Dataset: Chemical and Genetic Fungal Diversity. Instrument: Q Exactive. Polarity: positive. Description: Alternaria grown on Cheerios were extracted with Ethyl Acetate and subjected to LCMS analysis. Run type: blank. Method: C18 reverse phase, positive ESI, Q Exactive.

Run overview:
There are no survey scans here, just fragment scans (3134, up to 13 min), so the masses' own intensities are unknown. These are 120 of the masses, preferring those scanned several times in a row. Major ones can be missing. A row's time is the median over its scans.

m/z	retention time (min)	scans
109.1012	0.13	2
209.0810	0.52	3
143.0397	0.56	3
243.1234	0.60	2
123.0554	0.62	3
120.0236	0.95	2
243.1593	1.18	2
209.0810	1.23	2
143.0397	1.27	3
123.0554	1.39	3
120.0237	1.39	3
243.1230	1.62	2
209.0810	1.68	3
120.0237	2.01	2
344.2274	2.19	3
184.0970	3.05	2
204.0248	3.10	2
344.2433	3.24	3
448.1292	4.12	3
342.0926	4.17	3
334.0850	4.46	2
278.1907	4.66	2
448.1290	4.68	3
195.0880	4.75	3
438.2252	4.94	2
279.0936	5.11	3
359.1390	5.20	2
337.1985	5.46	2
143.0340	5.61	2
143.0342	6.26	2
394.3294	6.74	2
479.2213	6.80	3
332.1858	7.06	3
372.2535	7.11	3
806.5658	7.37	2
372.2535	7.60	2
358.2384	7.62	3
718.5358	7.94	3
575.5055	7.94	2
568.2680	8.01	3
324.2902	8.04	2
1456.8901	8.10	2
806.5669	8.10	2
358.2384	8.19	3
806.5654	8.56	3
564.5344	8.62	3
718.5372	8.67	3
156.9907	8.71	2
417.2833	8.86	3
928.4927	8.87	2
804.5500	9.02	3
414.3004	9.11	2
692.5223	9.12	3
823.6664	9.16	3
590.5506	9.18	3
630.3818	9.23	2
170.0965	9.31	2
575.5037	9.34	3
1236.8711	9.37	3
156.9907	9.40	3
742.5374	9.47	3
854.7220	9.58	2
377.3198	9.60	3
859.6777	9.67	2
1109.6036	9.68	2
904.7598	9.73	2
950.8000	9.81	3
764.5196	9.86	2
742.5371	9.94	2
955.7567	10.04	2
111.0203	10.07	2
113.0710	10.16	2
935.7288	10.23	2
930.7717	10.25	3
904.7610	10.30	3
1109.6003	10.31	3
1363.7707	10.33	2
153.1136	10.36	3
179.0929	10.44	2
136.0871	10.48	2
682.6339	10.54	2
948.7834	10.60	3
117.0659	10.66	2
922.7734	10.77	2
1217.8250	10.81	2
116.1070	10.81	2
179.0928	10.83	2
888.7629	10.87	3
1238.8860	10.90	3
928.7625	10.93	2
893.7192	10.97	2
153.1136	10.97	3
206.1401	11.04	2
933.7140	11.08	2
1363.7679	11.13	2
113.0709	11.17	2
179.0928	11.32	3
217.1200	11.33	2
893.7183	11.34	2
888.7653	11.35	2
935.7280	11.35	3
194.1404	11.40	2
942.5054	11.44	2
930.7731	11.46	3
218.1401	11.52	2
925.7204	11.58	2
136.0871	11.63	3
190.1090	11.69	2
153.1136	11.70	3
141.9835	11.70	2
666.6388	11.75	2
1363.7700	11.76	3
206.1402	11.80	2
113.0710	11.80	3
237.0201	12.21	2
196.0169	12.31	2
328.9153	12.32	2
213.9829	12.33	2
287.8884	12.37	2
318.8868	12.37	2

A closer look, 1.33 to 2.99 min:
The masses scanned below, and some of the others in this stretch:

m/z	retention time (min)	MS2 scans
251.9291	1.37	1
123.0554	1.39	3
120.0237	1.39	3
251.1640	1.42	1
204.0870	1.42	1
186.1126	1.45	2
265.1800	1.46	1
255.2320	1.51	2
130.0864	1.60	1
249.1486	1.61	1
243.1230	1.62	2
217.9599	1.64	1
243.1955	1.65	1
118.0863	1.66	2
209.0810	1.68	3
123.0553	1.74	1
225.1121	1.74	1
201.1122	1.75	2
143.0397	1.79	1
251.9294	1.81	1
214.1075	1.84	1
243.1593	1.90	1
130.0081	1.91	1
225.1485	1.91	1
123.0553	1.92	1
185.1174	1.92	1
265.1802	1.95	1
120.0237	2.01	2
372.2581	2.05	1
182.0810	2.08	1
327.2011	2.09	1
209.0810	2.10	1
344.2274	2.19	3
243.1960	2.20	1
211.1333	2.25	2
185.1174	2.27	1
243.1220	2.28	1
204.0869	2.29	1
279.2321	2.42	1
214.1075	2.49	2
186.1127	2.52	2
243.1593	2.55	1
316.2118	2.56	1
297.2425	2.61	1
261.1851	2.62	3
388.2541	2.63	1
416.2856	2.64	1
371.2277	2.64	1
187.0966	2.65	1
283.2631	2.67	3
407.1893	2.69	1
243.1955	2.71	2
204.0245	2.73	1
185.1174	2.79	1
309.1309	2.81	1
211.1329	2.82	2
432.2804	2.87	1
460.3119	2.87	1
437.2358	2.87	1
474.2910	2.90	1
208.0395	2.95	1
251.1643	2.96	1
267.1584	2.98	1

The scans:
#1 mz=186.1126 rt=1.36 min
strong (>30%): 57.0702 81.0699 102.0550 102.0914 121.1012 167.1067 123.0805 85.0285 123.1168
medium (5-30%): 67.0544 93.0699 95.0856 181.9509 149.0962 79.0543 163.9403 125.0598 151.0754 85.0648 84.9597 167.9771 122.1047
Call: C9H16NO3+; most likely C9H15NO3 as [M+H]+. No structure assigned.
Candidates for C9H15NO3 [M+H]+, with the chance of each:
2-methyl-N-(3-oxobutanoyl)butanamide, CCC(C)C(=O)NC(=O)CC(C)=O 0.04
N-(3-oxobutanoyl)pentanamide, CCCCC(=O)NC(=O)CC(C)=O 0.03
CC(=O)CC(=O)NC(=O)CC(C)C (in silico) 0.03
other 0.90
Peaks:
m/z 57.0702 C4H9+
m/z 67.0544 C5H7+
m/z 79.0543 C6H7+
m/z 81.0699 C6H9+
m/z 85.0285 C4H5O2+
m/z 85.0648 C5H9O+
m/z 93.0699 C7H9+ loss of C2H7NO3
m/z 95.0856 C7H11+ loss of C2H5NO3
m/z 102.0550 C4H8NO2+ loss of C5H8O
m/z 102.0914 C5H12NO+ loss of C4H4O2
m/z 123.0805 C8H11O+ loss of CH5NO2
m/z 125.0598 C7H9O2+ loss of C2H7NO
m/z 151.0754 C9H11O2+ loss of H2O + NH3

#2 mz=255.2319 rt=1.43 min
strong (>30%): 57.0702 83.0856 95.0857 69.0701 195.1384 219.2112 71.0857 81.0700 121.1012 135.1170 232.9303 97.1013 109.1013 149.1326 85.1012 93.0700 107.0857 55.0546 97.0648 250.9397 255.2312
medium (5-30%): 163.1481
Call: Ion formula C16H31O2+; adduct and structure open. Class: Fatty Acyls.
Peaks:
m/z 55.0546 C4H7+
m/z 57.0702 C4H9+
m/z 69.0701 C5H9+
m/z 71.0857 C5H11+
m/z 81.0700 C6H9+
m/z 83.0856 C6H11+
m/z 85.1012 C6H13+
m/z 93.0700 C7H9+
m/z 95.0857 C7H11+
m/z 97.0648 C6H9O+
m/z 97.1013 C7H13+
m/z 107.0857 C8H11+
m/z 109.1013 C8H13+
m/z 121.1012 C9H13+
m/z 135.1170 C10H15+
m/z 219.2112 C16H27+ loss of 2 H2O
m/z 255.2312 C16H31O2+ precursor

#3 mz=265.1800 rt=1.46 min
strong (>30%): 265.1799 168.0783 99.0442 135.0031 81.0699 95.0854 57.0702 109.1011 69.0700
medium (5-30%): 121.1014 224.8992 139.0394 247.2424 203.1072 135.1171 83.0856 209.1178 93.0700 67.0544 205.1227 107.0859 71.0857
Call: Ion formula C16H25O3+; adduct and structure open.
Peaks:
m/z 57.0702 C4H9+
m/z 67.0544 C5H7+
m/z 69.0700 C5H9+
m/z 71.0857 C5H11+
m/z 81.0699 C6H9+
m/z 83.0856 C6H11+
m/z 93.0700 C7H9+
m/z 95.0854 C7H11+
m/z 99.0442 C5H7O2+
m/z 107.0859 C8H11+
m/z 109.1011 C8H13+
m/z 121.1014 C9H13+
m/z 135.1171 C10H15+
m/z 139.0394 C7H7O3+
m/z 168.0783 C9H12O3+•
m/z 203.1072 C13H15O2+
m/z 205.1227 C13H17O2+ loss of C3H8O
m/z 209.1178 C12H17O3+ loss of C4H8
m/z 265.1799 C16H25O3+ precursor

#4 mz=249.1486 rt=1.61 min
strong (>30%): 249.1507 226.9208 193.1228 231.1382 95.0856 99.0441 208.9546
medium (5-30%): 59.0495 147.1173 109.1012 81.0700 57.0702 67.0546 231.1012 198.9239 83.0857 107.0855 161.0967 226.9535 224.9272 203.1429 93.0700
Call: Precursor loses H2O to 231.1382, CH2O2 to 203.1429. Small ions: 147.1173 C11H15+, 109.1012 C8H13+, 107.0855 C8H11+, 99.0441 C5H7O2+, 95.0856 C7H11+, 93.0700 C7H9+, 83.0857 C6H11+, 81.0700 C6H9+, 67.0546 C5H7+, 59.0495 C3H7O+, 57.0702 C4H9+.

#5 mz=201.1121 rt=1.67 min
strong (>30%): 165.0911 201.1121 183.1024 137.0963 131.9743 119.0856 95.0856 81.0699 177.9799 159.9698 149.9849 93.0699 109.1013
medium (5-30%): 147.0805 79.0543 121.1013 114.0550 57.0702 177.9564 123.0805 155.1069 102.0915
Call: Ion formula C10H17O4+; adduct and structure open.
Peaks:
m/z 57.0702 C4H9+
m/z 79.0543 C6H7+
m/z 81.0699 C6H9+
m/z 93.0699 C7H9+
m/z 95.0856 C7H11+
m/z 109.1013 C8H13+ loss of C2H4O4
m/z 119.0856 C9H11+
m/z 121.1013 C9H13+ loss of CH4O4
m/z 123.0805 C8H11O+ loss of C2H6O3
m/z 137.0963 C9H13O+ loss of CH2O2 + H2O
m/z 147.0805 C10H11O+ loss of 3 H2O
m/z 155.1069 C9H15O2+ loss of CH2O2
m/z 165.0911 C10H13O2+ loss of 2 H2O
m/z 183.1024 C10H15O3+ loss of H2O
m/z 201.1121 C10H17O4+ precursor

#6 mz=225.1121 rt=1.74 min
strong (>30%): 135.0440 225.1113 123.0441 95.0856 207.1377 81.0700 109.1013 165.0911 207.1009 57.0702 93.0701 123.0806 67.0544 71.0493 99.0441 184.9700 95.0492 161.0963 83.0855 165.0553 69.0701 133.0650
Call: Ion formula C12H17O4+; adduct and structure open.
Peaks:
m/z 57.0702 C4H9+
m/z 67.0544 C5H7+
m/z 69.0701 C5H9+
m/z 71.0493 C4H7O+
m/z 81.0700 C6H9+
m/z 83.0855 C6H11+
m/z 93.0701 C7H9+
m/z 95.0492 C6H7O+
m/z 95.0856 C7H11+
m/z 99.0441 C5H7O2+
m/z 109.1013 C8H13+
m/z 123.0441 C7H7O2+
m/z 123.0806 C8H11O+
m/z 133.0650 C9H9O+ loss of C3H8O3
m/z 135.0440 C8H7O2+ loss of C4H10O2
m/z 161.0963 C11H13O+ loss of CH2O2 + H2O
m/z 165.0553 C9H9O3+ loss of C3H8O
m/z 165.0911 C10H13O2+ loss of C2H4O2
m/z 207.1009 C12H15O3+ loss of H2O
m/z 225.1113 C12H17O4+ precursor

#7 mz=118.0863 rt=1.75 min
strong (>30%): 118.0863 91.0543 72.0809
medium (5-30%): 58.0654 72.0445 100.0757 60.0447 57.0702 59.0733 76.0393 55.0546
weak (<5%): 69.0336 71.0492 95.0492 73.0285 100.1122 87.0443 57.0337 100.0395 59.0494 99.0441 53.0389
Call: Ion formula C5H12NO2+; adduct and structure open.
Peaks:
m/z 55.0546 C4H7+ loss of CH5NO2
m/z 57.0337 C3H5O+ loss of C2H7NO
m/z 57.0702 C4H9+ loss of CH3NO2
m/z 58.0654 C3H8N+ loss of C2H4O2
m/z 60.0447 C2H6NO+ loss of C3H6O
m/z 69.0336 C4H5O+
m/z 71.0492 C4H7O+ loss of CH5NO
m/z 72.0445 C3H6NO+ loss of C2H6O
m/z 72.0809 C4H10N+ loss of CH2O2
m/z 73.0285 C3H5O2+ loss of C2H7N
m/z 76.0393 C2H6NO2+ loss of C3H6
m/z 87.0443 C4H7O2+ loss of CH5N
m/z 100.0757 C5H10NO+ loss of H2O
m/z 118.0863 C5H12NO2+ precursor

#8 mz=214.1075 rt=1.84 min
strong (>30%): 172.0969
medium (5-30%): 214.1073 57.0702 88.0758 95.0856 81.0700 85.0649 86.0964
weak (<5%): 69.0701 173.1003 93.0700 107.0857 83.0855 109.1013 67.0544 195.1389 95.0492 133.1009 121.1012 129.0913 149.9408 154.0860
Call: Ion formula C10H16NO4+; adduct and structure open.
Peaks:
m/z 57.0702 C4H9+
m/z 69.0701 C5H9+
m/z 81.0700 C6H9+
m/z 85.0649 C5H9O+
m/z 86.0964 C5H12N+
m/z 88.0758 C4H10NO+
m/z 93.0700 C7H9+
m/z 95.0856 C7H11+
m/z 172.0969 C8H14NO3+ loss of C2H2O
m/z 214.1073 C10H16NO4+ precursor

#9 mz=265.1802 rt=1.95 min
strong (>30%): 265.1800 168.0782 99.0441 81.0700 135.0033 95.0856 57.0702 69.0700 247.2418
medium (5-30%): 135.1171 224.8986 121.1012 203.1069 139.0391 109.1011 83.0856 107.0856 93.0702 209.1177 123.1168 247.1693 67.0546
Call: Ion formula C16H25O3+; adduct and structure open.
Peaks:
m/z 57.0702 C4H9+
m/z 67.0546 C5H7+
m/z 69.0700 C5H9+
m/z 81.0700 C6H9+
m/z 83.0856 C6H11+
m/z 93.0702 C7H9+
m/z 95.0856 C7H11+
m/z 99.0441 C5H7O2+
m/z 107.0856 C8H11+
m/z 109.1011 C8H13+
m/z 121.1012 C9H13+
m/z 123.1168 C9H15+
m/z 135.1171 C10H15+
m/z 139.0391 C7H7O3+
m/z 168.0782 C9H12O3+•
m/z 203.1069 C13H15O2+
m/z 209.1177 C12H17O3+ loss of C4H8
m/z 247.1693 C16H23O2+ loss of H2O
m/z 265.1800 C16H25O3+ precursor

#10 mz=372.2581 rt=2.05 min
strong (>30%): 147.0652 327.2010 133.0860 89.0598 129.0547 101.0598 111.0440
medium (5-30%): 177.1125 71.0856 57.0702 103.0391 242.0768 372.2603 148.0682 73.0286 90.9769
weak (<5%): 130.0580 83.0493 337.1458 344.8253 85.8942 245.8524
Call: Precursor loses C2H7N to 327.2010. Small ions: 147.0652 C6H11O4+, 133.0860 C6H13O3+, 129.0547 C6H9O3+, 111.0440 C6H7O2+, 103.0391 C4H7O3+, 101.0598 C5H9O2+, 89.0598 C4H9O2+, 73.0286 C3H5O2+, 71.0856 C5H11+, 57.0702 C4H9+.

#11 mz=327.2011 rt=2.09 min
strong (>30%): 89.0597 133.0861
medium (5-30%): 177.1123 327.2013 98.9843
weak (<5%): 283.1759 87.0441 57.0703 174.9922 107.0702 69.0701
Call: [M+H]+ of C14H30O8: heptaethylene glycol, OCCOCCOCCOCCOCCOCCOCCO. Class: Organooxygen compounds.
Candidates for C14H30O8 [M+H]+, with the chance of each:
heptaethylene glycol, OCCOCCOCCOCCOCCOCCOCCO 0.97
other 0.03
Peaks:
m/z 87.0441 C4H7O2+
m/z 89.0597 C4H9O2+ from *CCOCCO
m/z 133.0861 C6H13O3+ from *CCOCCOCCO
m/z 177.1123 C8H17O4+ from *CCOCCOCCOCCO
m/z 283.1759 C12H27O7+ loss of C2H4O
m/z 327.2013 C14H31O8+ precursor

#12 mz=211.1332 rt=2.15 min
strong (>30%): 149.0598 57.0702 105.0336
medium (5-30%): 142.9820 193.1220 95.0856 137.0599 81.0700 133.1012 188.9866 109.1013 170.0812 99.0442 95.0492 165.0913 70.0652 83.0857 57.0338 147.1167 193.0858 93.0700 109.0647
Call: Level 4: C12H19O3+.
Peaks:
m/z 57.0338 C3H5O+
m/z 57.0702 C4H9+
m/z 81.0700 C6H9+
m/z 83.0857 C6H11+
m/z 93.0700 C7H9+
m/z 95.0492 C6H7O+
m/z 95.0856 C7H11+
m/z 99.0442 C5H7O2+
m/z 105.0336 C7H5O+
m/z 109.0647 C7H9O+
m/z 109.1013 C8H13+
m/z 133.1012 C10H13+ loss of C2H6O3
m/z 137.0599 C8H9O2+ loss of C4H10O
m/z 147.1167 C11H15+ loss of CH2O2 + H2O
m/z 149.0598 C9H9O2+
m/z 165.0913 C10H13O2+ loss of C2H6O
m/z 193.1220 C12H17O2+ loss of H2O

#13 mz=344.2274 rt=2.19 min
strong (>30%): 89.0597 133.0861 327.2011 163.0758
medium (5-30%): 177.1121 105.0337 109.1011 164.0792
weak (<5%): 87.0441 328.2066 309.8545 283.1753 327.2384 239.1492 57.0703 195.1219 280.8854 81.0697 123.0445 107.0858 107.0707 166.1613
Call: [M+NH4]+ of C14H30O8, probably heptaethylene glycol, OCCOCCOCCOCCOCCOCCOCCO. Class: Organooxygen compounds.
Candidates for C14H30O8 [M+NH4]+, with the chance of each:
heptaethylene glycol, OCCOCCOCCOCCOCCOCCOCCO 0.86
other 0.14
Peaks:
m/z 87.0441 C4H7O2+
m/z 89.0597 C4H9O2+ from *CCOCCO
m/z 105.0337 C7H5O+
m/z 109.1011 C8H13+
m/z 133.0861 C6H13O3+ from *CCOCCOCCO
m/z 163.0758 C10H11O2+
m/z 177.1121 C8H17O4+ from *CCOCCOCCOCCO
m/z 327.2011 C14H31O8+ loss of NH3

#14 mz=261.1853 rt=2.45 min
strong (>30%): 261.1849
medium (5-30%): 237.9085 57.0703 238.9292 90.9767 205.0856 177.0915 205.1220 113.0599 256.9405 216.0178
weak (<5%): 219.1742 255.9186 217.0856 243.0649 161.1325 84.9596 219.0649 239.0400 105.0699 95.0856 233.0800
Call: Ion formula probably C17H25O2+. This scan alone may not settle the call.

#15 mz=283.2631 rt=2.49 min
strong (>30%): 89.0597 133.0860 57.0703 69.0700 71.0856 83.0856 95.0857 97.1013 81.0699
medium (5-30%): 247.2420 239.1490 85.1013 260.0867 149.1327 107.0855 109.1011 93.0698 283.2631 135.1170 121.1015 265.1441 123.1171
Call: Ion formula C18H35O2+; adduct and structure open.
Peaks:
m/z 57.0703 C4H9+
m/z 69.0700 C5H9+
m/z 71.0856 C5H11+
m/z 81.0699 C6H9+
m/z 83.0856 C6H11+
m/z 85.1013 C6H13+
m/z 93.0698 C7H9+
m/z 95.0857 C7H11+
m/z 97.1013 C7H13+
m/z 107.0855 C8H11+
m/z 109.1011 C8H13+
m/z 121.1015 C9H13+
m/z 123.1171 C9H15+
m/z 135.1170 C10H15+
m/z 149.1327 C11H17+
m/z 247.2420 C18H31+ loss of 2 H2O
m/z 283.2631 C18H35O2+ precursor

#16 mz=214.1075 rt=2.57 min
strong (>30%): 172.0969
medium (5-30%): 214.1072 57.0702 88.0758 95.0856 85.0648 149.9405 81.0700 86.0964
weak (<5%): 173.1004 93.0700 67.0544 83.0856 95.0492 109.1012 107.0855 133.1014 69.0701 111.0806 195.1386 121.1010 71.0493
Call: Ion formula C10H16NO4+; adduct and structure open.
Peaks:
m/z 57.0702 C4H9+
m/z 81.0700 C6H9+
m/z 85.0648 C5H9O+
m/z 86.0964 C5H12N+
m/z 88.0758 C4H10NO+
m/z 95.0856 C7H11+
m/z 172.0969 C8H14NO3+ loss of C2H2O
m/z 214.1072 C10H16NO4+ precursor

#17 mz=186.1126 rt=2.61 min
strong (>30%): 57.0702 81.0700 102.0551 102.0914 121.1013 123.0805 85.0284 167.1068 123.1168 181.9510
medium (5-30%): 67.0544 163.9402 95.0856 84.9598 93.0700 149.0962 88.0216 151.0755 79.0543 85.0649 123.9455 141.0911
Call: C9H16NO3+; most likely C9H15NO3 as [M+H]+. No structure assigned.
Candidates for C9H15NO3 [M+H]+, with the chance of each:
2-methyl-N-(3-oxobutanoyl)butanamide, CCC(C)C(=O)NC(=O)CC(C)=O 0.04
N-(3-oxobutanoyl)pentanamide, CCCCC(=O)NC(=O)CC(C)=O 0.03
CC(=O)CC(=O)NC(=O)CC(C)C (in silico) 0.03
other 0.90
Peaks:
m/z 57.0702 C4H9+
m/z 67.0544 C5H7+
m/z 79.0543 C6H7+
m/z 81.0700 C6H9+
m/z 85.0284 C4H5O2+
m/z 85.0649 C5H9O+
m/z 93.0700 C7H9+ loss of C2H7NO3
m/z 95.0856 C7H11+ loss of C2H5NO3
m/z 102.0551 C4H8NO2+ loss of C5H8O
m/z 102.0914 C5H12NO+ loss of C4H4O2
m/z 123.0805 C8H11O+ loss of CH5NO2
m/z 141.0911 C8H13O2+ loss of CH3NO
m/z 151.0755 C9H11O2+ loss of H2O + NH3

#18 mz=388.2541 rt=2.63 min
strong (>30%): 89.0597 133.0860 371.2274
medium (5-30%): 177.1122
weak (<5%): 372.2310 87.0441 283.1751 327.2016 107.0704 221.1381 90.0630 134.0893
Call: [M+NH4]+ of C16H34O9: Octaethylene glycol, OCCOCCOCCOCCOCCOCCOCCOCCO. Class: Organooxygen compounds.
Candidates for C16H34O9 [M+NH4]+, with the chance of each:
Octaethylene glycol, OCCOCCOCCOCCOCCOCCOCCOCCO 0.91
other 0.09
Peaks:
m/z 89.0597 C4H9O2+ from *CCOCCO
m/z 133.0860 C6H13O3+ from *CCOCCOCCO
m/z 177.1122 C8H17O4+ from *CCOCCOCCOCCO
m/z 371.2274 C16H35O9+ loss of NH3

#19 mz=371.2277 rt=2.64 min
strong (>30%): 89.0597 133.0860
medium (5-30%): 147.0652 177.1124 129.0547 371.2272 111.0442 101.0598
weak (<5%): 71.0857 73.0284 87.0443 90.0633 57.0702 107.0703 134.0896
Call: Elutes with scan 18, and the two masses fit one molecule, C16H34O9, as [M+NH4]+ there and [M+H]+ here. [M+H]+ of C16H34O9, probably Octaethylene glycol, OCCOCCOCCOCCOCCOCCOCCOCCO. Class: Organooxygen compounds.
Candidates for C16H34O9 [M+H]+, with the chance of each:
Octaethylene glycol, OCCOCCOCCOCCOCCOCCOCCOCCO 0.89
other 0.11
Peaks:
m/z 71.0857 C5H11+
m/z 73.0284 C3H5O2+
m/z 89.0597 C4H9O2+ from *CCOCCO
m/z 101.0598 C5H9O2+
m/z 111.0442 C6H7O2+
m/z 129.0547 C6H9O3+
m/z 133.0860 C6H13O3+ from *CCOCCOCCO
m/z 147.0652 C6H11O4+
m/z 177.1124 C8H17O4+ from *CCOCCOCCOCCO
m/z 371.2272 C16H35O9+ precursor

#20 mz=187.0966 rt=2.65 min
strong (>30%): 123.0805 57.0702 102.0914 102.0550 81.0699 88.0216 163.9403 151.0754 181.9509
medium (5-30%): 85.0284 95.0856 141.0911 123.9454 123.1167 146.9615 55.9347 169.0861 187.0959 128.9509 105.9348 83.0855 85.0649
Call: C9H15O4+; most likely C9H14O4 as [M+H]+. No structure assigned.
Peaks:
m/z 57.0702 C4H9+
m/z 81.0699 C6H9+
m/z 83.0855 C6H11+
m/z 85.0284 C4H5O2+
m/z 85.0649 C5H9O+
m/z 95.0856 C7H11+ loss of C2H4O4
m/z 123.0805 C8H11O+ loss of CH2O2 + H2O
m/z 141.0911 C8H13O2+ loss of CH2O2
m/z 151.0754 C9H11O2+ loss of 2 H2O
m/z 169.0861 C9H13O3+ loss of H2O
m/z 187.0959 C9H15O4+ precursor

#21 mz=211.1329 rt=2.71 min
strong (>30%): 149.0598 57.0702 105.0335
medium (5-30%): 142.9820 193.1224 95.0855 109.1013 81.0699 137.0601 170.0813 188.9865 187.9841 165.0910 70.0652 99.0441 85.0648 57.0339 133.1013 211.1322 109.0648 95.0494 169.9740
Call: The ion is best explained as C12H19O3+.
Peaks:
m/z 57.0339 C3H5O+
m/z 57.0702 C4H9+
m/z 81.0699 C6H9+
m/z 85.0648 C5H9O+
m/z 95.0494 C6H7O+
m/z 95.0855 C7H11+
m/z 99.0441 C5H7O2+
m/z 105.0335 C7H5O+
m/z 109.0648 C7H9O+
m/z 109.1013 C8H13+
m/z 133.1013 C10H13+ loss of C2H6O3
m/z 137.0601 C8H9O2+ loss of C4H10O
m/z 149.0598 C9H9O2+
m/z 165.0910 C10H13O2+ loss of C2H6O
m/z 193.1224 C12H17O2+ loss of H2O
m/z 211.1322 C12H19O3+ precursor

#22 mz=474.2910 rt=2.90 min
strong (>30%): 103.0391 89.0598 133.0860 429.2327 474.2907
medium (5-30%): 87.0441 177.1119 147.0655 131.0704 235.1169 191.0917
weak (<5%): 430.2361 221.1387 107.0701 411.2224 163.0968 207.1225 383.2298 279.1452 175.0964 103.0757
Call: C20H44NO11+; most likely C20H40O11 as [M+NH4]+. No structure assigned.
Candidates for C20H40O11 [M+NH4]+, with the chance of each:
CCOC(=O)COCCOCCOCCOCCOCCOCCOCCOCCO (in silico) 0.19
other 0.81
Peaks:
m/z 87.0441 C4H7O2+
m/z 89.0598 C4H9O2+
m/z 103.0391 C4H7O3+
m/z 131.0704 C6H11O3+
m/z 133.0860 C6H13O3+
m/z 147.0655 C6H11O4+
m/z 177.1119 C8H17O4+
m/z 191.0917 C8H15O5+
m/z 235.1169 C10H19O6+
m/z 429.2327 C18H37O11+ loss of C2H7N
m/z 474.2907 C20H44NO11+ precursor

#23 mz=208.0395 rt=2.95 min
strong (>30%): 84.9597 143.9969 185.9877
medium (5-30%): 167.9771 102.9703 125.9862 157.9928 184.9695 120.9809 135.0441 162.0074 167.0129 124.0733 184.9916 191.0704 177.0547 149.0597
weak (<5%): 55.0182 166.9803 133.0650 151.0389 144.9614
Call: Reads as calcium adduct ion (CaC7H10N3O2+). This scan alone may not settle the call.

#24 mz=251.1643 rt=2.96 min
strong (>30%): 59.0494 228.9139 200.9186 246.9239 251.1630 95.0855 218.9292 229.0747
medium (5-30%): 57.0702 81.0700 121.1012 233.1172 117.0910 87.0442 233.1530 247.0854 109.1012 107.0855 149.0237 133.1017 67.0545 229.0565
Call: Ion formula C15H23O3+; adduct and structure open. This scan alone may not settle the call.
Peaks:
m/z 57.0702 C4H9+
m/z 59.0494 C3H7O+
m/z 67.0545 C5H7+
m/z 81.0700 C6H9+
m/z 87.0442 C4H7O2+
m/z 95.0855 C7H11+
m/z 107.0855 C8H11+
m/z 109.1012 C8H13+
m/z 117.0910 C6H13O2+
m/z 121.1012 C9H13+
m/z 133.1017 C10H13+
m/z 233.1530 C15H21O2+ loss of H2O
m/z 251.1630 C15H23O3+ precursor

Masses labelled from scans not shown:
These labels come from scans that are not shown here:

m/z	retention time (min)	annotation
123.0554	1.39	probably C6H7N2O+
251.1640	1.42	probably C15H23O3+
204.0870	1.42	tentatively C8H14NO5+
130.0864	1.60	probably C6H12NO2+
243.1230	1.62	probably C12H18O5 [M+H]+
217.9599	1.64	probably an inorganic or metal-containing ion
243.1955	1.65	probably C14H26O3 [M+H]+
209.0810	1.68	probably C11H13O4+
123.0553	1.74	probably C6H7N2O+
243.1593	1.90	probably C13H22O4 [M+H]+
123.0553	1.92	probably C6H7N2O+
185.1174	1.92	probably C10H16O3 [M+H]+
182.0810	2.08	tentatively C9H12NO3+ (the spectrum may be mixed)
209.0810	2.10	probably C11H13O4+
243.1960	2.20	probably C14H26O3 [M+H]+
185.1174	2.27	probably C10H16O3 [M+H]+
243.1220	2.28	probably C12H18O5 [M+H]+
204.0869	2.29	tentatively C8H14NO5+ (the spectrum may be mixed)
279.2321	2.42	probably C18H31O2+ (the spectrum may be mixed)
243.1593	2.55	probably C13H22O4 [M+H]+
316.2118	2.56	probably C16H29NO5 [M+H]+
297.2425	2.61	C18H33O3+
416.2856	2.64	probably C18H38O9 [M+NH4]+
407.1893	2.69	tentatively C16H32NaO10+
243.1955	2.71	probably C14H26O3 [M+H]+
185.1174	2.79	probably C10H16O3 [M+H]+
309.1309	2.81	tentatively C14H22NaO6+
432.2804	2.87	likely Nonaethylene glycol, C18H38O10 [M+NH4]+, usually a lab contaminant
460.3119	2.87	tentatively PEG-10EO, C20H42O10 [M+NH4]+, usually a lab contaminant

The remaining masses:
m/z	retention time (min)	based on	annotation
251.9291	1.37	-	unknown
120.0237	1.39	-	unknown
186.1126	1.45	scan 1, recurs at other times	probably C9H15NO3 [M+H]+ (perhaps background, or a peak's tail)
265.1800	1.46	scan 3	C16H25O3+
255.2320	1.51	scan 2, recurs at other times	C16H31O2+ (perhaps background, or a peak's tail)
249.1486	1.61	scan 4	unknown
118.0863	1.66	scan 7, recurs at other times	C5H12NO2+ (perhaps background, or a peak's tail)
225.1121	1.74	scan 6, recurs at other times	C12H17O4+ (perhaps background, or a peak's tail)
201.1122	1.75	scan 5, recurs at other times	C10H17O4+ (perhaps background, or a peak's tail)
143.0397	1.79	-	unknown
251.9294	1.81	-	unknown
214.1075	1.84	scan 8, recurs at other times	C10H16NO4+ (perhaps background, or a peak's tail)
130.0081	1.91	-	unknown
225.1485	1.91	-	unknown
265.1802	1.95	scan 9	C16H25O3+
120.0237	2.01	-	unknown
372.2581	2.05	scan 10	unknown
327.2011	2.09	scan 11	heptaethylene glycol, C14H30O8 [M+H]+, usually a lab contaminant
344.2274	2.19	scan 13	likely heptaethylene glycol, C14H30O8 [M+NH4]+, usually a lab contaminant
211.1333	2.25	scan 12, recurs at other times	C12H19O3+ (perhaps background, or a peak's tail)
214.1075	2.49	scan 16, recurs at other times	C10H16NO4+ (perhaps background, or a peak's tail)
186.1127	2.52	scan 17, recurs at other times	probably C9H15NO3 [M+H]+ (perhaps background, or a peak's tail)
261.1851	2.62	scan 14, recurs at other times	tentatively C17H25O2+ (perhaps background, or a peak's tail)
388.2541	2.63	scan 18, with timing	probably [M+NH4]+ of the molecule that gives 371.2277 (likely Octaethylene glycol), usually a lab contaminant
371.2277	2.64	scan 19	likely Octaethylene glycol, C16H34O9 [M+H]+, usually a lab contaminant
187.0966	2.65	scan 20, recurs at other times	probably C9H14O4 [M+H]+ (perhaps background, or a peak's tail)
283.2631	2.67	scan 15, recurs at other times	C18H35O2+ (perhaps background, or a peak's tail)
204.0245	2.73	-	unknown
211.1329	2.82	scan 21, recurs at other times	C12H19O3+ (perhaps background, or a peak's tail)
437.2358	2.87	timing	probably [M+Na]+ of the molecule that gives 432.2804 (likely Nonaethylene glycol), usually a lab contaminant
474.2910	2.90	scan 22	probably C20H40O11 [M+NH4]+
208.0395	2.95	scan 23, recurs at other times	probably a calcium adduct ion (perhaps background, or a peak's tail)
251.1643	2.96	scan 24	probably C15H23O3+
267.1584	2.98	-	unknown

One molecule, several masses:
- At 2.64 min, 2 masses probably come from one molecule, likely Octaethylene glycol (C16H34O9), usually a lab contaminant: 371.2277 [M+H]+ and 388.2541 [M+NH4]+.
- At 2.87 min, 2 masses probably come from one molecule, likely Nonaethylene glycol (C18H38O10), usually a lab contaminant: 432.2804 [M+NH4]+ and 437.2358 [M+Na]+.